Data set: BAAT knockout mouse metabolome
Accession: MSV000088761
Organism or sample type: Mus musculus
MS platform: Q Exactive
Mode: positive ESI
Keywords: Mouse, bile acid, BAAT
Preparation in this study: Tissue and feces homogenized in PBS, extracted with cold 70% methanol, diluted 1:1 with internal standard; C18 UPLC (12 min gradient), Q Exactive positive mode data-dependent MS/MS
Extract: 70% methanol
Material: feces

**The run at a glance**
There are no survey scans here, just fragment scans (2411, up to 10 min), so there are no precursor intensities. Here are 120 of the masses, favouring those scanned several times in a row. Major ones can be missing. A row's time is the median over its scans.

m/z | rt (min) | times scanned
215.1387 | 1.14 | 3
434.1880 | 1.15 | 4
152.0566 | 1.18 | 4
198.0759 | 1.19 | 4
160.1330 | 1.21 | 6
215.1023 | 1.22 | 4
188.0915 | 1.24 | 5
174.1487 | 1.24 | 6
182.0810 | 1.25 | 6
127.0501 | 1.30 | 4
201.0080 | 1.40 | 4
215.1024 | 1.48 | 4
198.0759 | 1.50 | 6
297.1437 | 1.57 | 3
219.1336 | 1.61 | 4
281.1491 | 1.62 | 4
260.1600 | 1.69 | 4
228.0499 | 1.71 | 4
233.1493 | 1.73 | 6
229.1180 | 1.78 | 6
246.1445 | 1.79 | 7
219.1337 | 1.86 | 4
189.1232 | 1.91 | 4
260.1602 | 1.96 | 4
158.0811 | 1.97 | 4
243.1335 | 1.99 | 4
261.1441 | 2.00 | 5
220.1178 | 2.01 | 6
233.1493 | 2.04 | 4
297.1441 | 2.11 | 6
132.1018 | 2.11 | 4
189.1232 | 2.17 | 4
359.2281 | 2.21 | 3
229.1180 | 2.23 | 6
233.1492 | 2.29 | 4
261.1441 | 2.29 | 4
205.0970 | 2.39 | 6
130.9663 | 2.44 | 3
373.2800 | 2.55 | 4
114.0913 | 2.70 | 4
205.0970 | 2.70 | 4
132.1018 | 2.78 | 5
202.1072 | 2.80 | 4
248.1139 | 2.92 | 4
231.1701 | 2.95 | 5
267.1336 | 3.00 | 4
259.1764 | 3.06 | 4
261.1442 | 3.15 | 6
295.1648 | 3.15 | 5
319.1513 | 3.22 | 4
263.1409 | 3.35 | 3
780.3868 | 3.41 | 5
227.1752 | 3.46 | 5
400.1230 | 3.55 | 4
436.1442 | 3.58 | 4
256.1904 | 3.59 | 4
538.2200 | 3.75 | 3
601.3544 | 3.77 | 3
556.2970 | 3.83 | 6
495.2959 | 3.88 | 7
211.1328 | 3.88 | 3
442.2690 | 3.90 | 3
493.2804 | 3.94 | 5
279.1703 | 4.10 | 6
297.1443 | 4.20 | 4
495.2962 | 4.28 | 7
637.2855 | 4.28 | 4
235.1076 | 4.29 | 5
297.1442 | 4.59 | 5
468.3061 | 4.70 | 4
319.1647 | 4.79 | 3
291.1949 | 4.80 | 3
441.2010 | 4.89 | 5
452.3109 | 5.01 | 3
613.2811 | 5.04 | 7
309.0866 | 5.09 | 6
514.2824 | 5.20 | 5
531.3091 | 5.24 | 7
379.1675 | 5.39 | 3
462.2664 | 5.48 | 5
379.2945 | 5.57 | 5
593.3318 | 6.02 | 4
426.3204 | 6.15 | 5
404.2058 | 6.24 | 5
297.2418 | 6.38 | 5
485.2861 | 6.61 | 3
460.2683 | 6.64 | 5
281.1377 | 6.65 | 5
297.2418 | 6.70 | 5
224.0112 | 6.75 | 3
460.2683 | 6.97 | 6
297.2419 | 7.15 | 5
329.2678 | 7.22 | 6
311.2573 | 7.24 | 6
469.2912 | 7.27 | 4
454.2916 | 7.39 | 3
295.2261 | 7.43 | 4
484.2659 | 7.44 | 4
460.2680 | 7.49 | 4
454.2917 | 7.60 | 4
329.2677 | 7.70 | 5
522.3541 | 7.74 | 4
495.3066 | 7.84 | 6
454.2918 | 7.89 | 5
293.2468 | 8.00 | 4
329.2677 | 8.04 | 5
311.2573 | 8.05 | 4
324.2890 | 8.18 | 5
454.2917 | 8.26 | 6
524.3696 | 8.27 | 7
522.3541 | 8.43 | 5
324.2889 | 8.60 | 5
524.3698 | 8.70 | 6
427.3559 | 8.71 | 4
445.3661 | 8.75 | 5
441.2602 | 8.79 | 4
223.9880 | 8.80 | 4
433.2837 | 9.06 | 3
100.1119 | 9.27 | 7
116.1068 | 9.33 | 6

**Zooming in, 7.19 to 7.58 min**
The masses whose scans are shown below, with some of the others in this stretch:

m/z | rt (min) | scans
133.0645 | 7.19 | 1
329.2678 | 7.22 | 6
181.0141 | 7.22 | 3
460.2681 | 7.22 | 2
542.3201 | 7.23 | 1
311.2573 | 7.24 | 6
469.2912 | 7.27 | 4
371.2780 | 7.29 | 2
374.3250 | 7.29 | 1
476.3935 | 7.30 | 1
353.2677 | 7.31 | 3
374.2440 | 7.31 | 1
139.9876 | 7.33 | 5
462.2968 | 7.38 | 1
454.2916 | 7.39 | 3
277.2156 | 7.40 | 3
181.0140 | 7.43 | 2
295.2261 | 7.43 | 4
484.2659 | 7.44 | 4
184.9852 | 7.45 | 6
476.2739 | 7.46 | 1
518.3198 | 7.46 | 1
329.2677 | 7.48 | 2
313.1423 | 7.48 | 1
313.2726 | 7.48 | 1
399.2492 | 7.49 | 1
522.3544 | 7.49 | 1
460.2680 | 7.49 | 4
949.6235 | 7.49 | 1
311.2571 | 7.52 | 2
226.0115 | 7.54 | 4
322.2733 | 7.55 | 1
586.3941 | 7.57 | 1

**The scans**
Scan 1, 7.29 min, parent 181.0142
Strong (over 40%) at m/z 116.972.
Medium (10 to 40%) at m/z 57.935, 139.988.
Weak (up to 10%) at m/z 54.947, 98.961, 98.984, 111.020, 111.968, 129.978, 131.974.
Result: Reads as inorganic or metal-containing ion.

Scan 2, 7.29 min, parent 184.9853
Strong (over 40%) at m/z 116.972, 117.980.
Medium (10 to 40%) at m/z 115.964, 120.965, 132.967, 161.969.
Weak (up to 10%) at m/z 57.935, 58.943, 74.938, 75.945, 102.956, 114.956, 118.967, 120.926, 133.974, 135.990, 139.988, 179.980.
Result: Reads as inorganic or metal-containing ion.

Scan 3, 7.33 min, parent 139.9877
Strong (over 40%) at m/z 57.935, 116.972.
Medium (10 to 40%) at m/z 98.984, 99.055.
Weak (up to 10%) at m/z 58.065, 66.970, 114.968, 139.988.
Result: Reads as inorganic or metal-containing ion.

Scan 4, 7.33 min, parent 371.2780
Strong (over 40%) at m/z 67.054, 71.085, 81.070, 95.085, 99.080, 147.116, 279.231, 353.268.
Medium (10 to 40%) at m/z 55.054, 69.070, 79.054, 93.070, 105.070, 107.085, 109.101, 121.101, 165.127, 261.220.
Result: Likely the lipid MG 18:2;O (C21H38O5, [M+H]+).
Peak assignments:
  55.054 C4H7+
  67.054 C5H7+
  69.070 C5H9+
  71.085 C5H11+
  79.054 C6H7+
  81.070 C6H9+
  93.070 C7H9+
  95.085 C7H11+
  99.080 C6H11O+
  105.070 C8H9+
  107.085 C8H11+
  109.101 C8H13+
  121.101 C9H13+
  147.116 C11H15+
  165.127 C11H17O+
  261.220 C18H29O+
  279.231 C18H31O2+ (loss of C3H8O3)
  353.268 C21H37O4+ (loss of H2O)

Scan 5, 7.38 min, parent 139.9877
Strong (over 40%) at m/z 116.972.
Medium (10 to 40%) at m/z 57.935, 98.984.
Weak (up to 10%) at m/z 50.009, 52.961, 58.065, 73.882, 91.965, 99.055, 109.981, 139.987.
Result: Reads as inorganic or metal-containing ion. A better scan would help confirm this.

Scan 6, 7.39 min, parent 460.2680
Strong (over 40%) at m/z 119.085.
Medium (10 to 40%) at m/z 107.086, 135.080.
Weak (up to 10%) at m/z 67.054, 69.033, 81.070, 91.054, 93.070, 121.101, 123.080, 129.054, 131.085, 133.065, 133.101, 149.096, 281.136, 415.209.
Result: Ion formula probably C26H38NO6+. A better scan would help confirm this.
Peak assignments:
  107.086 C8H11+
  119.085 C9H11+
  135.080 C9H11O+
  149.096 C10H13O+

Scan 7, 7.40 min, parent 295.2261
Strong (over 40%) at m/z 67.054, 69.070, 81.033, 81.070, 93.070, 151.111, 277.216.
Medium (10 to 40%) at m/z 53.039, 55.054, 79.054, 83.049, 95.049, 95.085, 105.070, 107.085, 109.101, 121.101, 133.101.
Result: Tentatively the lipid FA 18:3;O (C18H30O3, [M+H]+).
Peak assignments:
  53.039 C4H5+
  55.054 C4H7+
  67.054 C5H7+
  69.070 C5H9+
  79.054 C6H7+
  81.033 C5H5O+
  81.070 C6H9+
  83.049 C5H7O+
  93.070 C7H9+
  95.049 C6H7O+
  95.085 C7H11+
  105.070 C8H9+ (loss of C10H22O3)
  107.085 C8H11+ (loss of C10H20O3)
  109.101 C8H13+ (loss of C10H18O3)
  121.101 C9H13+ (loss of C9H18O3)
  133.101 C10H13+ (loss of C8H18O3)
  151.111 C10H15O+ (loss of C8H16O2)
  277.216 C18H29O2+ (loss of H2O)

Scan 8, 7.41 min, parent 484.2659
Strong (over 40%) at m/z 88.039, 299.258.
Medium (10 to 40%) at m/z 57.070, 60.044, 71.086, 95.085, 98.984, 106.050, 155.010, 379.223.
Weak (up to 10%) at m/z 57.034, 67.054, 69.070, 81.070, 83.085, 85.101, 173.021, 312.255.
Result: Tentatively the lipid LPS 15:0 (C21H42NO9P, [M+H]+).
Peak assignments:
  57.034 C3H5O+
  57.070 C4H9+
  60.044 C2H6NO+
  67.054 C5H7+
  69.070 C5H9+
  71.086 C5H11+
  81.070 C6H9+
  83.085 C6H11+
  85.101 C6H13+
  88.039 C3H6NO2+
  95.085 C7H11+
  98.984 H4O4P+
  106.050 C3H8NO3+
  155.010 C3H8O5P+
  173.021 C3H10O6P+
  299.258 C18H35O3+ (loss of C3H8NO6P)
  379.223 C18H36O6P+ (loss of C3H7NO3)

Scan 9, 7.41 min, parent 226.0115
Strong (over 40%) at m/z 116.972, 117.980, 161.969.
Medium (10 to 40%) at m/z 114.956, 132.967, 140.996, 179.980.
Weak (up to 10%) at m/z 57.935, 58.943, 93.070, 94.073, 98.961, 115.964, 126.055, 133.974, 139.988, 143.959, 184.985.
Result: Reads as inorganic or metal-containing ion.

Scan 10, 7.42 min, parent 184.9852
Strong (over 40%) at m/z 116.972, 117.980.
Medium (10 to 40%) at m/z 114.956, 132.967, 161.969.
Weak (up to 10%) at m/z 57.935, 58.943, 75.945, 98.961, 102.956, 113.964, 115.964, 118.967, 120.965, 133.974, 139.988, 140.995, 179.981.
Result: Reads as inorganic or metal-containing ion.

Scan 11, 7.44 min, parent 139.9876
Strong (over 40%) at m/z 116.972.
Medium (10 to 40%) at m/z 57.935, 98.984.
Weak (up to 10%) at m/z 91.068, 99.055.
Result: Reads as inorganic or metal-containing ion.

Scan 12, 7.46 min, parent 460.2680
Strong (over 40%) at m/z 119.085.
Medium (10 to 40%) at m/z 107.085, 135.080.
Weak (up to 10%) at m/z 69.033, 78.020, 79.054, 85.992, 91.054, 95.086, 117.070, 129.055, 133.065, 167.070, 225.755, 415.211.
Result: Ion formula probably C26H38NO6+. Another ion of the same compound would help confirm this.
Peak assignments:
  69.033 C4H5O+
  107.085 C8H11+
  119.085 C9H11+
  135.080 C9H11O+
  415.211 C24H31O6+ (loss of C2H7N)

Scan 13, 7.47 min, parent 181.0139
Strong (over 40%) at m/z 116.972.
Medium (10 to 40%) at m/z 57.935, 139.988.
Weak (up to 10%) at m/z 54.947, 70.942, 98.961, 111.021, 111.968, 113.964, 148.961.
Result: Reads as inorganic or metal-containing ion.

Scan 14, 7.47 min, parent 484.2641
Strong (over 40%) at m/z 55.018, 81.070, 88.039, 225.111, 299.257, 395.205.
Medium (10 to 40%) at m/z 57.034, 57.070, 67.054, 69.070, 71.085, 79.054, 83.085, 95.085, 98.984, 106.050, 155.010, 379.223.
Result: Tentatively the lipid LPS 15:0 (C21H42NO9P, [M+H]+). A better scan would help confirm this.
Peak assignments:
  55.018 C3H3O+
  57.034 C3H5O+
  57.070 C4H9+
  67.054 C5H7+
  69.070 C5H9+
  71.085 C5H11+
  79.054 C6H7+
  81.070 C6H9+
  83.085 C6H11+
  88.039 C3H6NO2+
  95.085 C7H11+
  98.984 H4O4P+
  106.050 C3H8NO3+
  155.010 C3H8O5P+
  225.111 C12H17O4+
  299.257 C18H35O3+ (loss of C3H8NO6P)
  379.223 C18H36O6P+ (loss of C3H7NO3)

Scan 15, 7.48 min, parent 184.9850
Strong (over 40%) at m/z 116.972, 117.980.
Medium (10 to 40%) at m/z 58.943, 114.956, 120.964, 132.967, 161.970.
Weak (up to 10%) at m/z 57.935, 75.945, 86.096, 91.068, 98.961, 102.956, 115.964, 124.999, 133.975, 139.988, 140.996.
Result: Reads as inorganic or metal-containing ion.

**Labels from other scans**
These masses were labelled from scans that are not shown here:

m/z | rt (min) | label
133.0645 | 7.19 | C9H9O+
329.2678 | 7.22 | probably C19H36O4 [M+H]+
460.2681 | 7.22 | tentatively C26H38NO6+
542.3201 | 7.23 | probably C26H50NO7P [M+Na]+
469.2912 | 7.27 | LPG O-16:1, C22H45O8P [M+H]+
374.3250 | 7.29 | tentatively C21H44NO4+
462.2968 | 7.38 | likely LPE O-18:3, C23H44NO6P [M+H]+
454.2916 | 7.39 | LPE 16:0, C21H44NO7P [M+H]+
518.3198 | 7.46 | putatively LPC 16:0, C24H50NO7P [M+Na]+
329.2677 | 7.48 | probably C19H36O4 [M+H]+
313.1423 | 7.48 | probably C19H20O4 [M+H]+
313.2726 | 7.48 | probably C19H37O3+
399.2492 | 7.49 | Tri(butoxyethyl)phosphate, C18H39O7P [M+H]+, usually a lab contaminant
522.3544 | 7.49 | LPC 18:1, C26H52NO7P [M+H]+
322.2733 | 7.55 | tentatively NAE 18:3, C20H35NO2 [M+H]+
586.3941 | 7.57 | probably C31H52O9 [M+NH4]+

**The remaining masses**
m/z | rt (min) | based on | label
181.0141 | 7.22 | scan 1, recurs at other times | probably an inorganic or metal-containing ion (perhaps background, or a peak's tail)
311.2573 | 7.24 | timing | probably [M+H-H2O]+ of the molecule that gives 329.2678 (C19H36O4)
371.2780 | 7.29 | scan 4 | likely MG 18:2;O, C21H38O5 [M+H]+
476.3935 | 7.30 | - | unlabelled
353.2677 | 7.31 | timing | probably [M+H-H2O]+ of the molecule that gives 371.2780 (likely MG 18:2;O)
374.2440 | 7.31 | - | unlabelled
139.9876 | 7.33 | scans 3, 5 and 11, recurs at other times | probably an inorganic or metal-containing ion (perhaps background, or a peak's tail)
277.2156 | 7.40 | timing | probably [M+H-H2O]+ of the molecule that gives 295.2261 (tentatively FA 18:3;O)
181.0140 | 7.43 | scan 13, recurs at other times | probably an inorganic or metal-containing ion (perhaps background, or a peak's tail)
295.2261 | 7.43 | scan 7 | tentatively FA 18:3;O, C18H30O3 [M+H]+
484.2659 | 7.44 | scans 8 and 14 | tentatively LPS 15:0, C21H42NO9P [M+H]+
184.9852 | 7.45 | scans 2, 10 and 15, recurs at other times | probably an inorganic or metal-containing ion (perhaps background, or a peak's tail)
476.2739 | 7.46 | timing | probably [M+Na]+ of the molecule that gives 454.2916 (LPE 16:0)
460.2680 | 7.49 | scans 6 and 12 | tentatively C26H38NO6+
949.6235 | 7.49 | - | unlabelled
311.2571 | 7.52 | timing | probably [M+H-H2O]+ of the molecule that gives 329.2677 (C19H36O4)
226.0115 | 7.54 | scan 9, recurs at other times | probably an inorganic or metal-containing ion (perhaps background, or a peak's tail)

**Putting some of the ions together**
- At 7.22 min, 2 masses probably come from one molecule, C19H36O4: 329.2678 [M+H]+ and 311.2573 [M+H-H2O]+.
- At 7.29 min, 2 masses probably come from one molecule, likely MG 18:2;O (C21H38O5): 371.2780 [M+H]+ and 353.2677 [M+H-H2O]+.
- At 7.39 min, 2 masses probably come from one molecule, LPE 16:0 (C21H44NO7P): 454.2916 [M+H]+ and 476.2739 [M+Na]+.
- At 7.43 min, 2 masses probably come from one molecule, tentatively FA 18:3;O (C18H30O3): 295.2261 [M+H]+ and 277.2156 [M+H-H2O]+.
- At 7.48 min, 2 masses probably come from one molecule, C19H36O4: 329.2677 [M+H]+ and 311.2571 [M+H-H2O]+.